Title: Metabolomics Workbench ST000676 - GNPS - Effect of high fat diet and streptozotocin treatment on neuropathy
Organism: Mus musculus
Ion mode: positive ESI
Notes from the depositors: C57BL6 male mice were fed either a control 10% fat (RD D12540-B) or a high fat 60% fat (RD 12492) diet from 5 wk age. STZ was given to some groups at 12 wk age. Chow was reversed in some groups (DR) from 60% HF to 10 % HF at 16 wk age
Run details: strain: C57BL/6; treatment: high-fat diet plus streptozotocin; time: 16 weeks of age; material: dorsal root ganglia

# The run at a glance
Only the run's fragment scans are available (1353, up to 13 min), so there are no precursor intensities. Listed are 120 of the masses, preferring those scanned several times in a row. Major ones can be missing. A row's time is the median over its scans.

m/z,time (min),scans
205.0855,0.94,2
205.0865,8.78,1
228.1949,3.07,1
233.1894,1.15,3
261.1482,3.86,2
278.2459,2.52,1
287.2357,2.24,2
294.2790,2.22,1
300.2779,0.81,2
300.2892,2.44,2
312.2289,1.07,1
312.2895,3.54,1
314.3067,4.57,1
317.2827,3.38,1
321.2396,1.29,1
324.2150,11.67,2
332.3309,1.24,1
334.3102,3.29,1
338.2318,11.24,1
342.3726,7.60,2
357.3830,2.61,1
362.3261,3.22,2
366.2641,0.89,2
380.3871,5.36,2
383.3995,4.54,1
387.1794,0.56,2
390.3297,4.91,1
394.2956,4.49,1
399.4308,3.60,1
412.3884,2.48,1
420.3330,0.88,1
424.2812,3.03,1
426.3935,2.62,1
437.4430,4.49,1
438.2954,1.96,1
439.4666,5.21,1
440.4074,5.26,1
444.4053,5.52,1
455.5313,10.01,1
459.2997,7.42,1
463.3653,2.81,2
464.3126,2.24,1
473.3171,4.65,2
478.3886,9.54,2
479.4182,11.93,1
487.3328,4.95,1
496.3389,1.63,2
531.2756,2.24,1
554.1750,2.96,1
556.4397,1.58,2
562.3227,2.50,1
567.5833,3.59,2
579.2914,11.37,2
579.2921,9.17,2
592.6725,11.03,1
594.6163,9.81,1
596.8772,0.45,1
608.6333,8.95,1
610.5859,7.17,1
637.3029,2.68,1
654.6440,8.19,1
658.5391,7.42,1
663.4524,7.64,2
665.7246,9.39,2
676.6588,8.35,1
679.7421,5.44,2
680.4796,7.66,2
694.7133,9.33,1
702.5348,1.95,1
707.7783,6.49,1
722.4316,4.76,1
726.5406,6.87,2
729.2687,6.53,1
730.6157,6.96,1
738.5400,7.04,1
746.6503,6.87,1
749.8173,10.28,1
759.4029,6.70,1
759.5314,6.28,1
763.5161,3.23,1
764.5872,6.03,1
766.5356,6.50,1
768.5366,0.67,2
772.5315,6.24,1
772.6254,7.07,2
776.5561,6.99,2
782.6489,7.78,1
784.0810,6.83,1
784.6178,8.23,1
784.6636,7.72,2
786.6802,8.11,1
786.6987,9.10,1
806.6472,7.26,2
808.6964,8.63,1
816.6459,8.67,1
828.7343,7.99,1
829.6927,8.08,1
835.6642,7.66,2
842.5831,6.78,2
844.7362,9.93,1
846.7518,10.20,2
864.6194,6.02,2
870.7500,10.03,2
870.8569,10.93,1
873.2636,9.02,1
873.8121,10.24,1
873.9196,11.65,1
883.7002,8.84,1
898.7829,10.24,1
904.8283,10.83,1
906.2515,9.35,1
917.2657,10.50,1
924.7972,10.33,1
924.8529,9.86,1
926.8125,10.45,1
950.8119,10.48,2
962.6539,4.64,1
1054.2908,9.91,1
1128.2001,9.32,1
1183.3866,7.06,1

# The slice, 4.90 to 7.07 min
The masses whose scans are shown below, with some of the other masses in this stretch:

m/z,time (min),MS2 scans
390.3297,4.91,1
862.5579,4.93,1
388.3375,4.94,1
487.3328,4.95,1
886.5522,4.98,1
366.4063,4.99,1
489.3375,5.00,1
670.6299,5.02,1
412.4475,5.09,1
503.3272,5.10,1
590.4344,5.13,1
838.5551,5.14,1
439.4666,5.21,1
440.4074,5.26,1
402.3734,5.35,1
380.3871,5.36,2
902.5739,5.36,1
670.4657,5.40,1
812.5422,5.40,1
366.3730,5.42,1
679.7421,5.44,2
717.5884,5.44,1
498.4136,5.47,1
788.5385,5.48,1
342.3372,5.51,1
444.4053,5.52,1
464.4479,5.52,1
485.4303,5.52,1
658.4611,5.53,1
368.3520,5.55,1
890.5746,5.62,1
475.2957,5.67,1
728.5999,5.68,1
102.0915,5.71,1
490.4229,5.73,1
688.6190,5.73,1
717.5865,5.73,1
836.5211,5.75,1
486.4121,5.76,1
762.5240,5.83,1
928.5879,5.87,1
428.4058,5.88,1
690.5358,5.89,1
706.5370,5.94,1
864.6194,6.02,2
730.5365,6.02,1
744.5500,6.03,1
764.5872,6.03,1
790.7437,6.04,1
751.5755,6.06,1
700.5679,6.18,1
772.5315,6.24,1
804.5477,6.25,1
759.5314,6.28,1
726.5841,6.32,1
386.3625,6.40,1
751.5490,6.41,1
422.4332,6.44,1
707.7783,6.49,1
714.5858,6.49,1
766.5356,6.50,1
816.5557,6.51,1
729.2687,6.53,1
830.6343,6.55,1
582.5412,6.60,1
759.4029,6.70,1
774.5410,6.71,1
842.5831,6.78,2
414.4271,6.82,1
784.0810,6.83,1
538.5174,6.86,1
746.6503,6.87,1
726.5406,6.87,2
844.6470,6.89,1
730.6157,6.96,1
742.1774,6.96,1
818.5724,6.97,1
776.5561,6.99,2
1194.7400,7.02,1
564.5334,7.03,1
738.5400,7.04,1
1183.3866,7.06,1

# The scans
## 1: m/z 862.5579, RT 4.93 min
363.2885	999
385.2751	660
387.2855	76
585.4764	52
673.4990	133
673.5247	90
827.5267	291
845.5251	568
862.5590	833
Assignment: Ion formula C48H81NO10P+; adduct and structure open. Class: Glycerophospholipids.
Assigned peaks:
  363.2885 C23H39O3+
  385.2751 C25H37O3+
  827.5267 C48H76O9P+ (loss of H2O + NH3)
  862.5590 C48H81NO10P+ precursor

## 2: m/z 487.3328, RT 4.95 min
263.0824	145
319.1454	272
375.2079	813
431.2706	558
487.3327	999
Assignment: Likely formula C30H47O3P ([M+H]+, ion C30H48O3P+). Class: Benzene and substituted derivatives.
Assigned peaks:
  263.0824 C14H16O3P+
  319.1454 C18H24O3P+
  375.2079 C22H32O3P+
  431.2706 C26H40O3P+ (loss of C4H8)
  487.3327 C30H48O3P+ precursor
Candidates for C30H47O3P [M+H]+, with the chance of each:
  8% CCP(=O)(Oc1ccc(C(C)(C)C)cc1C(C)(C)C)Oc1ccc(C(C)(C)C)cc1C(C)(C)C (in silico)
  6% bis(2,4-ditert-butyl-6-methylphenyl) hydrogen phosphite, Cc1cc(C(C)(C)C)cc(C(C)(C)C)c1OP(O)Oc1c(C)cc(C(C)(C)C)cc1C(C)(C)C
  4% bis(2,4-ditert-butylphenyl) ethyl phosphite, CCOP(Oc1ccc(C(C)(C)C)cc1C(C)(C)C)Oc1ccc(C(C)(C)C)cc1C(C)(C)C
  4% bis(2,6-ditert-butyl-4-methylphenyl) hydrogen phosphite, Cc1cc(C(C)(C)C)c(OP(O)Oc2c(C(C)(C)C)cc(C)cc2C(C)(C)C)c(C(C)(C)C)c1
  78% none of these

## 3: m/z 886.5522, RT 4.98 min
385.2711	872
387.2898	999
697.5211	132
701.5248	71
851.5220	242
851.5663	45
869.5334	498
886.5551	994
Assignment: Likely formula C50H77O10P ([M+NH4]+, ion C50H81NO10P+). Class: Glycerophospholipids.
Assigned peaks:
  387.2898 C25H39O3+
  701.5248 C43H74O5P+
  851.5220 C50H76O9P+ (loss of H2O + NH3)
  869.5334 C50H78O10P+ (loss of NH3)
  886.5551 C50H81NO10P+ precursor

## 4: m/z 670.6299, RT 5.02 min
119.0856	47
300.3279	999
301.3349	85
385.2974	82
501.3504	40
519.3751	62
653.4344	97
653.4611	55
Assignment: Candidate ion formulas, none certain: C41H84NO5+, score 0.42.

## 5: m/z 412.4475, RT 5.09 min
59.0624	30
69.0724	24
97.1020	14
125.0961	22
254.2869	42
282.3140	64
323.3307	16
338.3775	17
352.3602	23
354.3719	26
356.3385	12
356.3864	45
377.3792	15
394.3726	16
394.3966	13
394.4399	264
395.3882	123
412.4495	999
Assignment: Likely formula C27H57NO ([M+H]+, ion C27H58NO+).
Assigned peaks:
  97.1020 C7H13+
  282.3140 C19H40N+
  338.3775 C23H48N+ (loss of C4H10O)
  354.3719 C23H48NO+ (loss of C4H10)
  356.3864 C23H50NO+ (loss of C4H8)
  394.4399 C27H56N+ (loss of H2O)
  412.4495 C27H58NO+ precursor

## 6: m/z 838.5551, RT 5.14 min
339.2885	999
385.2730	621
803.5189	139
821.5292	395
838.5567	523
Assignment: Tentative composition C46H81NO10P+.
Assigned peaks:
  339.2885 C21H39O3+
  803.5189 C46H76O9P+ (loss of H2O + NH3)
  821.5292 C46H78O10P+ (loss of NH3)
  838.5567 C46H81NO10P+ precursor

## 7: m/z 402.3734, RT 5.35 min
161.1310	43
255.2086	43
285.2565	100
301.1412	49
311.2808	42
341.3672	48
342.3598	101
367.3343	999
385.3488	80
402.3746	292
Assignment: Ion formula C27H48NO+; adduct and structure open. Class: Steroids and steroid derivatives.
Assigned peaks:
  285.2565 C21H33+
  367.3343 C27H43+ (loss of H2O + NH3)
  385.3488 C27H45O+ (loss of NH3)
  402.3746 C27H48NO+ precursor

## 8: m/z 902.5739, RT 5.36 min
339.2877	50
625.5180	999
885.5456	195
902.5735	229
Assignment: Likely formula C47H81O13P ([M+NH4]+, ion C47H85NO13P+). Class: Glycerophospholipids.
Assigned peaks:
  339.2877 C21H39O3+
  885.5456 C47H82O13P+ (loss of NH3)
  902.5735 C47H85NO13P+ precursor

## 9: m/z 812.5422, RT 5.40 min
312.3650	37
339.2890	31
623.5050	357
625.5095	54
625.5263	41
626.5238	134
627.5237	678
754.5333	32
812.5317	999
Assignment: [M+NH4]+ of PG 38:6, C44H75O10P (rule-based lipid annotation).
Assigned peaks:
  339.2890 C21H39O3+
  626.5238 C37H73NO4P+
  754.5333 C42H77NO8P+ (loss of C2H2O2)

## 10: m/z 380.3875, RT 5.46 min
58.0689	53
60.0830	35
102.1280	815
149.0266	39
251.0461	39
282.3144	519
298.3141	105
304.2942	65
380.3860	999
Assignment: Ion formula C25H50NO+; adduct and structure open.
Assigned peaks:
  102.1280 C6H16N+
  282.3144 C19H40N+ (loss of C6H10O)
  380.3860 C25H50NO+ precursor

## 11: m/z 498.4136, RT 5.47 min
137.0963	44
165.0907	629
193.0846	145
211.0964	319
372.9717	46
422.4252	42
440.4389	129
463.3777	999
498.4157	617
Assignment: Likely formula C29H52O5 ([M+NH4]+, ion C29H56NO5+).
Assigned peaks:
  137.0963 C9H13O+
  165.0907 C10H13O2+
  193.0846 C11H13O3+
  211.0964 C11H15O4+
  463.3777 C29H51O4+ (loss of H2O + NH3)
  498.4157 C29H56NO5+ precursor

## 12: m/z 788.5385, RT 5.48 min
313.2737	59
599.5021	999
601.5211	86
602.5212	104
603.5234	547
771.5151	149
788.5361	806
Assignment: [M+NH4]+ of PG 36:4, C42H75O10P (rule-based lipid annotation). Only the total of carbons and double bonds is known.
Assigned peaks:
  313.2737 C19H37O3+
  599.5021 C39H67O4+
  601.5211 C39H69O4+
  771.5151 C42H76O10P+ (loss of NH3)
  788.5361 C42H79NO10P+ precursor

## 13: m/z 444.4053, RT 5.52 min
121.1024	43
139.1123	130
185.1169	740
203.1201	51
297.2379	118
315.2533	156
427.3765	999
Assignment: Likely formula C26H50O4 ([M+NH4]+, ion C26H54NO4+). Class: Fatty Acyls.
Assigned peaks:
  139.1123 C9H15O+
  185.1169 C10H17O3+
  315.2533 C18H35O4+
  427.3765 C26H51O4+ (loss of NH3)

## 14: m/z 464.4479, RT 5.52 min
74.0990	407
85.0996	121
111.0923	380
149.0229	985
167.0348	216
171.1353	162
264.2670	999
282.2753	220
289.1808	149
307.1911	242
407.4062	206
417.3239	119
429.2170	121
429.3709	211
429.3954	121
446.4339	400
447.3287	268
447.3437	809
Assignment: Small ions: 111.0923 C6H11N2+.

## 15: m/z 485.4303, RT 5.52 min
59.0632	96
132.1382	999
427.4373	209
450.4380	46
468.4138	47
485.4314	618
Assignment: Ion formula C28H57N2O4+; adduct and structure open. Another ion of the same compound would help confirm this.
Assigned peaks:
  132.1382 C7H18NO+
  485.4314 C28H57N2O4+ precursor

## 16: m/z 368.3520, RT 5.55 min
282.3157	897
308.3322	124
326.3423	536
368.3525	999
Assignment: Ion formula C23H46NO2+; adduct and structure open.
Assigned peaks:
  282.3157 C19H40N+ (loss of C4H6O2)
  308.3322 C21H42N+ (loss of C2H4O2)
  326.3423 C21H44NO+ (loss of C2H2O)
  368.3525 C23H46NO2+ precursor

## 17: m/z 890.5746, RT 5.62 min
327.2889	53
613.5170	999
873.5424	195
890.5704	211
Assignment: Likely formula C46H81O13P ([M+NH4]+, ion C46H85NO13P+). Class: Glycerophospholipids.
Assigned peaks:
  327.2889 C20H39O3+
  613.5170 C40H69O4+
  873.5424 C46H82O13P+ (loss of NH3)
  890.5704 C46H85NO13P+ precursor

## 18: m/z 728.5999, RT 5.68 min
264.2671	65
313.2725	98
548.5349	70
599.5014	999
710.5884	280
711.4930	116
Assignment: Likely formula C42H81NO8 ([M+H]+, ion C42H82NO8+). Class: Sphingolipids.
Assigned peaks:
  264.2671 C18H34N+
  313.2725 C19H37O3+
  599.5014 C39H67O4+
  710.5884 C42H80NO7+ (loss of H2O)

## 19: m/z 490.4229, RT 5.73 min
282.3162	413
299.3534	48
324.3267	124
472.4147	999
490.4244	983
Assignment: Ion formula C31H56NO3+; adduct and structure open.
Assigned peaks:
  282.3162 C19H40N+
  324.3267 C21H42NO+
  472.4147 C31H54NO2+ (loss of H2O)
  490.4244 C31H56NO3+ precursor

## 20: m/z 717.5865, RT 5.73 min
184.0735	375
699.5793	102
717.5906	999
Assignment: Level 3: SM 35:1;O2 | C40H81N2O6P | [M+H]+.
Assigned peaks:
  184.0735 C5H15NO4P+
  699.5793 C40H80N2O5P+ (loss of H2O)
  717.5906 C40H82N2O6P+ precursor

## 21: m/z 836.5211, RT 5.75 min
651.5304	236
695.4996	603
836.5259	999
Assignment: phosphatidylethanolamine; PE 44:12; C49H74NO8P; [M+H]+.

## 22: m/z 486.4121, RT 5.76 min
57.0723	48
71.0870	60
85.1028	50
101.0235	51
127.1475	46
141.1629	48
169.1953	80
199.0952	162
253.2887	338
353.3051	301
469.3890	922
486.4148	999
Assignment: Likely formula C28H52O5 ([M+NH4]+, ion C28H56NO5+).
Assigned peaks:
  101.0235 C4H5O3+
  127.1475 C9H19+
  141.1629 C10H21+
  169.1953 C12H25+
  199.0952 C10H15O4+
  253.2887 C18H37+
  353.3051 C22H41O3+
  469.3890 C28H53O5+ (loss of NH3)
  486.4148 C28H56NO5+ precursor

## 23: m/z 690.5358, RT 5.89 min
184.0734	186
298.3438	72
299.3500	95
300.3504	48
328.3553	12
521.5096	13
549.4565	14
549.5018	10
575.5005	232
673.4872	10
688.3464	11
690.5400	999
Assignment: Tentatively the lipid PC O-30:1 (C38H76NO7P, [M+H]+). A better scan would help confirm this.
Assigned peaks:
  184.0734 C5H15NO4P+
  328.3553 C21H46NO+
  549.5018 C32H70O4P+
  575.5005 C37H67O4+
  690.5400 C38H77NO7P+ precursor

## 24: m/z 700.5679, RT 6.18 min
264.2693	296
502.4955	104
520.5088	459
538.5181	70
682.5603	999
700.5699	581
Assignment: Level 3: C40H77NO8 | [M+H]+ | HexCer 18:1;O2/16:0 or isomer. Compound class: hexosylceramide.
Assigned peaks:
  264.2693 C18H34N+
  502.4955 C34H64NO+
  520.5088 C34H66NO2+
  682.5603 C40H76NO7+ (loss of H2O)
  700.5699 C40H78NO8+ precursor

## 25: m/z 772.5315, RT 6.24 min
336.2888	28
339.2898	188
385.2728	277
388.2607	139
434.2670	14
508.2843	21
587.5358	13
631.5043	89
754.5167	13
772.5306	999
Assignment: Ion formula C45H75NO7P+; adduct and structure open. Class: Glycerophospholipids.
Assigned peaks:
  336.2888 C21H38NO2+
  339.2898 C21H39O3+
  508.2843 C27H43NO6P+
  587.5358 C39H71O3+
  754.5167 C45H73NO6P+ (loss of H2O)
  772.5306 C45H75NO7P+ precursor

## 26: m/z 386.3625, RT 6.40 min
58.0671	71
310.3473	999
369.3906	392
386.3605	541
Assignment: Ion formula C23H48NO3+; adduct and structure open.
Assigned peaks:
  310.3473 C21H44N+ (loss of C2H4O3)
  386.3605 C23H48NO3+ precursor

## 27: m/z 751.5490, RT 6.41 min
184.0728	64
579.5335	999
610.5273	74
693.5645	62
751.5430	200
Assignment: Ion formula C40H80O10P+; adduct and structure open. Class: Glycerophospholipids.
Assigned peaks:
  579.5335 C37H71O4+
  751.5430 C40H80O10P+ precursor

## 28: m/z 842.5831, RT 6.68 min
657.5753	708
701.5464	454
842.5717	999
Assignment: Ion formula C46H85NO10P+; adduct and structure open. Class: Glycerophospholipids.
Assigned peaks:
  701.5464 C40H78O7P+

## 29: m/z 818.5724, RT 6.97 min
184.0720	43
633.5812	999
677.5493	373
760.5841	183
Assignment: Tentative composition C47H81NO8P+. A better scan would help confirm this.
Assigned peaks:
  184.0720 C5H15NO4P+
  633.5812 C41H77O4+
  677.5493 C45H73O4+

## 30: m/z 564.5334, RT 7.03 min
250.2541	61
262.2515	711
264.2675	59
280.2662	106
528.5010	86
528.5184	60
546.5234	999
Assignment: Ion formula C36H70NO3+; adduct and structure open.
Assigned peaks:
  250.2541 C17H32N+
  262.2515 C18H32N+
  264.2675 C18H34N+
  546.5234 C36H68NO2+ (loss of H2O)

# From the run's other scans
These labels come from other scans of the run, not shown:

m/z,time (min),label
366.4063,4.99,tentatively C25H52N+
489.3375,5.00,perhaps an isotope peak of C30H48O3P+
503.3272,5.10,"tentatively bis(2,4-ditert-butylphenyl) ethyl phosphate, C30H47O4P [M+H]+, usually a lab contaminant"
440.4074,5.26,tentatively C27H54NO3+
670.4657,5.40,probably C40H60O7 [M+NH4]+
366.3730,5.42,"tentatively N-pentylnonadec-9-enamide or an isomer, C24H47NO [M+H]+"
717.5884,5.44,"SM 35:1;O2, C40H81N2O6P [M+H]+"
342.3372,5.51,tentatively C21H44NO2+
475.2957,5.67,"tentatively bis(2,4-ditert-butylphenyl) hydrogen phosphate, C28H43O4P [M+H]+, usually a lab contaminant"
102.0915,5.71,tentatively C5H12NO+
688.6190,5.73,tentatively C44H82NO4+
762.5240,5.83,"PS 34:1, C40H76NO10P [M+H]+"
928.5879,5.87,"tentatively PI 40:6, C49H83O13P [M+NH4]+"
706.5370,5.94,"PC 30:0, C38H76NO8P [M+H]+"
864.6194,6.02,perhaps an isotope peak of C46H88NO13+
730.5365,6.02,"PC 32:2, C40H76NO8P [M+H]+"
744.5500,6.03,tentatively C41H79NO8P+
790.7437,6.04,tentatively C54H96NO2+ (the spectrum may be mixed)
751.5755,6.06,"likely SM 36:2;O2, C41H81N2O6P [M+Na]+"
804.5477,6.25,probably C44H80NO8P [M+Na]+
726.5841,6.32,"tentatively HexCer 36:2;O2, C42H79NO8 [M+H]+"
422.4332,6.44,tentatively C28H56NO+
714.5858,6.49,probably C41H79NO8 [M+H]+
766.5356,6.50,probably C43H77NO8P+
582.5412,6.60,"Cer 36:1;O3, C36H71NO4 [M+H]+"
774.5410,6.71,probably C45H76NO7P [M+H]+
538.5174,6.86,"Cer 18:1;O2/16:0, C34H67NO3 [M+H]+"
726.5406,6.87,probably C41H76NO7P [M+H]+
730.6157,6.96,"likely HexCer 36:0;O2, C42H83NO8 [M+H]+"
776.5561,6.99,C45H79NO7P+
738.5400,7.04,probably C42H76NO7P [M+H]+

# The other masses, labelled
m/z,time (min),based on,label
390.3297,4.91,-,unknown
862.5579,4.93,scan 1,C48H81NO10P+
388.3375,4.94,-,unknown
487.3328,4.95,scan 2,probably C30H47O3P [M+H]+
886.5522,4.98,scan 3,probably C50H77O10P [M+NH4]+
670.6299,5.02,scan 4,unknown
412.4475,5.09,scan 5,probably C27H57NO [M+H]+
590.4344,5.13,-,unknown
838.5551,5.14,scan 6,tentatively C46H81NO10P+
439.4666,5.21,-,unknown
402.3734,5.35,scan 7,C27H48NO+
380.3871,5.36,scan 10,C25H50NO+
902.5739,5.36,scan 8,probably C47H81O13P [M+NH4]+
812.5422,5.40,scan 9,"PG 38:6 or its isomer BMP, C44H75O10P [M+NH4]+"
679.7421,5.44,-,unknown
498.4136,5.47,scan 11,probably C29H52O5 [M+NH4]+
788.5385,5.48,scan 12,"PG 36:4 or its isomer BMP, C42H75O10P [M+NH4]+"
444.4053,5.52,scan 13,probably C26H50O4 [M+NH4]+
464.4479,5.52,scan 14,unknown
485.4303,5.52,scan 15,probably C28H57N2O4+
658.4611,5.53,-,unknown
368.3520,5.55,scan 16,C23H46NO2+
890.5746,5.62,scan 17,probably C46H81O13P [M+NH4]+
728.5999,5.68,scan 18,probably C42H81NO8 [M+H]+
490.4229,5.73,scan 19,C31H56NO3+
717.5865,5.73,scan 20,"SM 35:1;O2, C40H81N2O6P [M+H]+"
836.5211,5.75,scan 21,"PE 44:12, C49H74NO8P [M+H]+"
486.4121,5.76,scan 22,probably C28H52O5 [M+NH4]+
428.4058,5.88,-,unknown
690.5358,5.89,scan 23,"tentatively PC O-30:1, C38H76NO7P [M+H]+"
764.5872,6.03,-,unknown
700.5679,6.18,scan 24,"tentatively HexCer 18:1;O2/16:0 or an isomer, C40H77NO8 [M+H]+"
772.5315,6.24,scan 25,C45H75NO7P+
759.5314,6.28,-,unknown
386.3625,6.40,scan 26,C23H48NO3+
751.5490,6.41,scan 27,C40H80O10P+
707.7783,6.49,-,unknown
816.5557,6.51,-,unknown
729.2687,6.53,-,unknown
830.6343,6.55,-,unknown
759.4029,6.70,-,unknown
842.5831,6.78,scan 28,C46H85NO10P+
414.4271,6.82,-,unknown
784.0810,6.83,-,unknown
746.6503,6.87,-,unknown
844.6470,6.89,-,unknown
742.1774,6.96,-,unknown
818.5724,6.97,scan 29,tentatively C47H81NO8P+
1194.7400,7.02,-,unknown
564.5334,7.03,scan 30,C36H70NO3+
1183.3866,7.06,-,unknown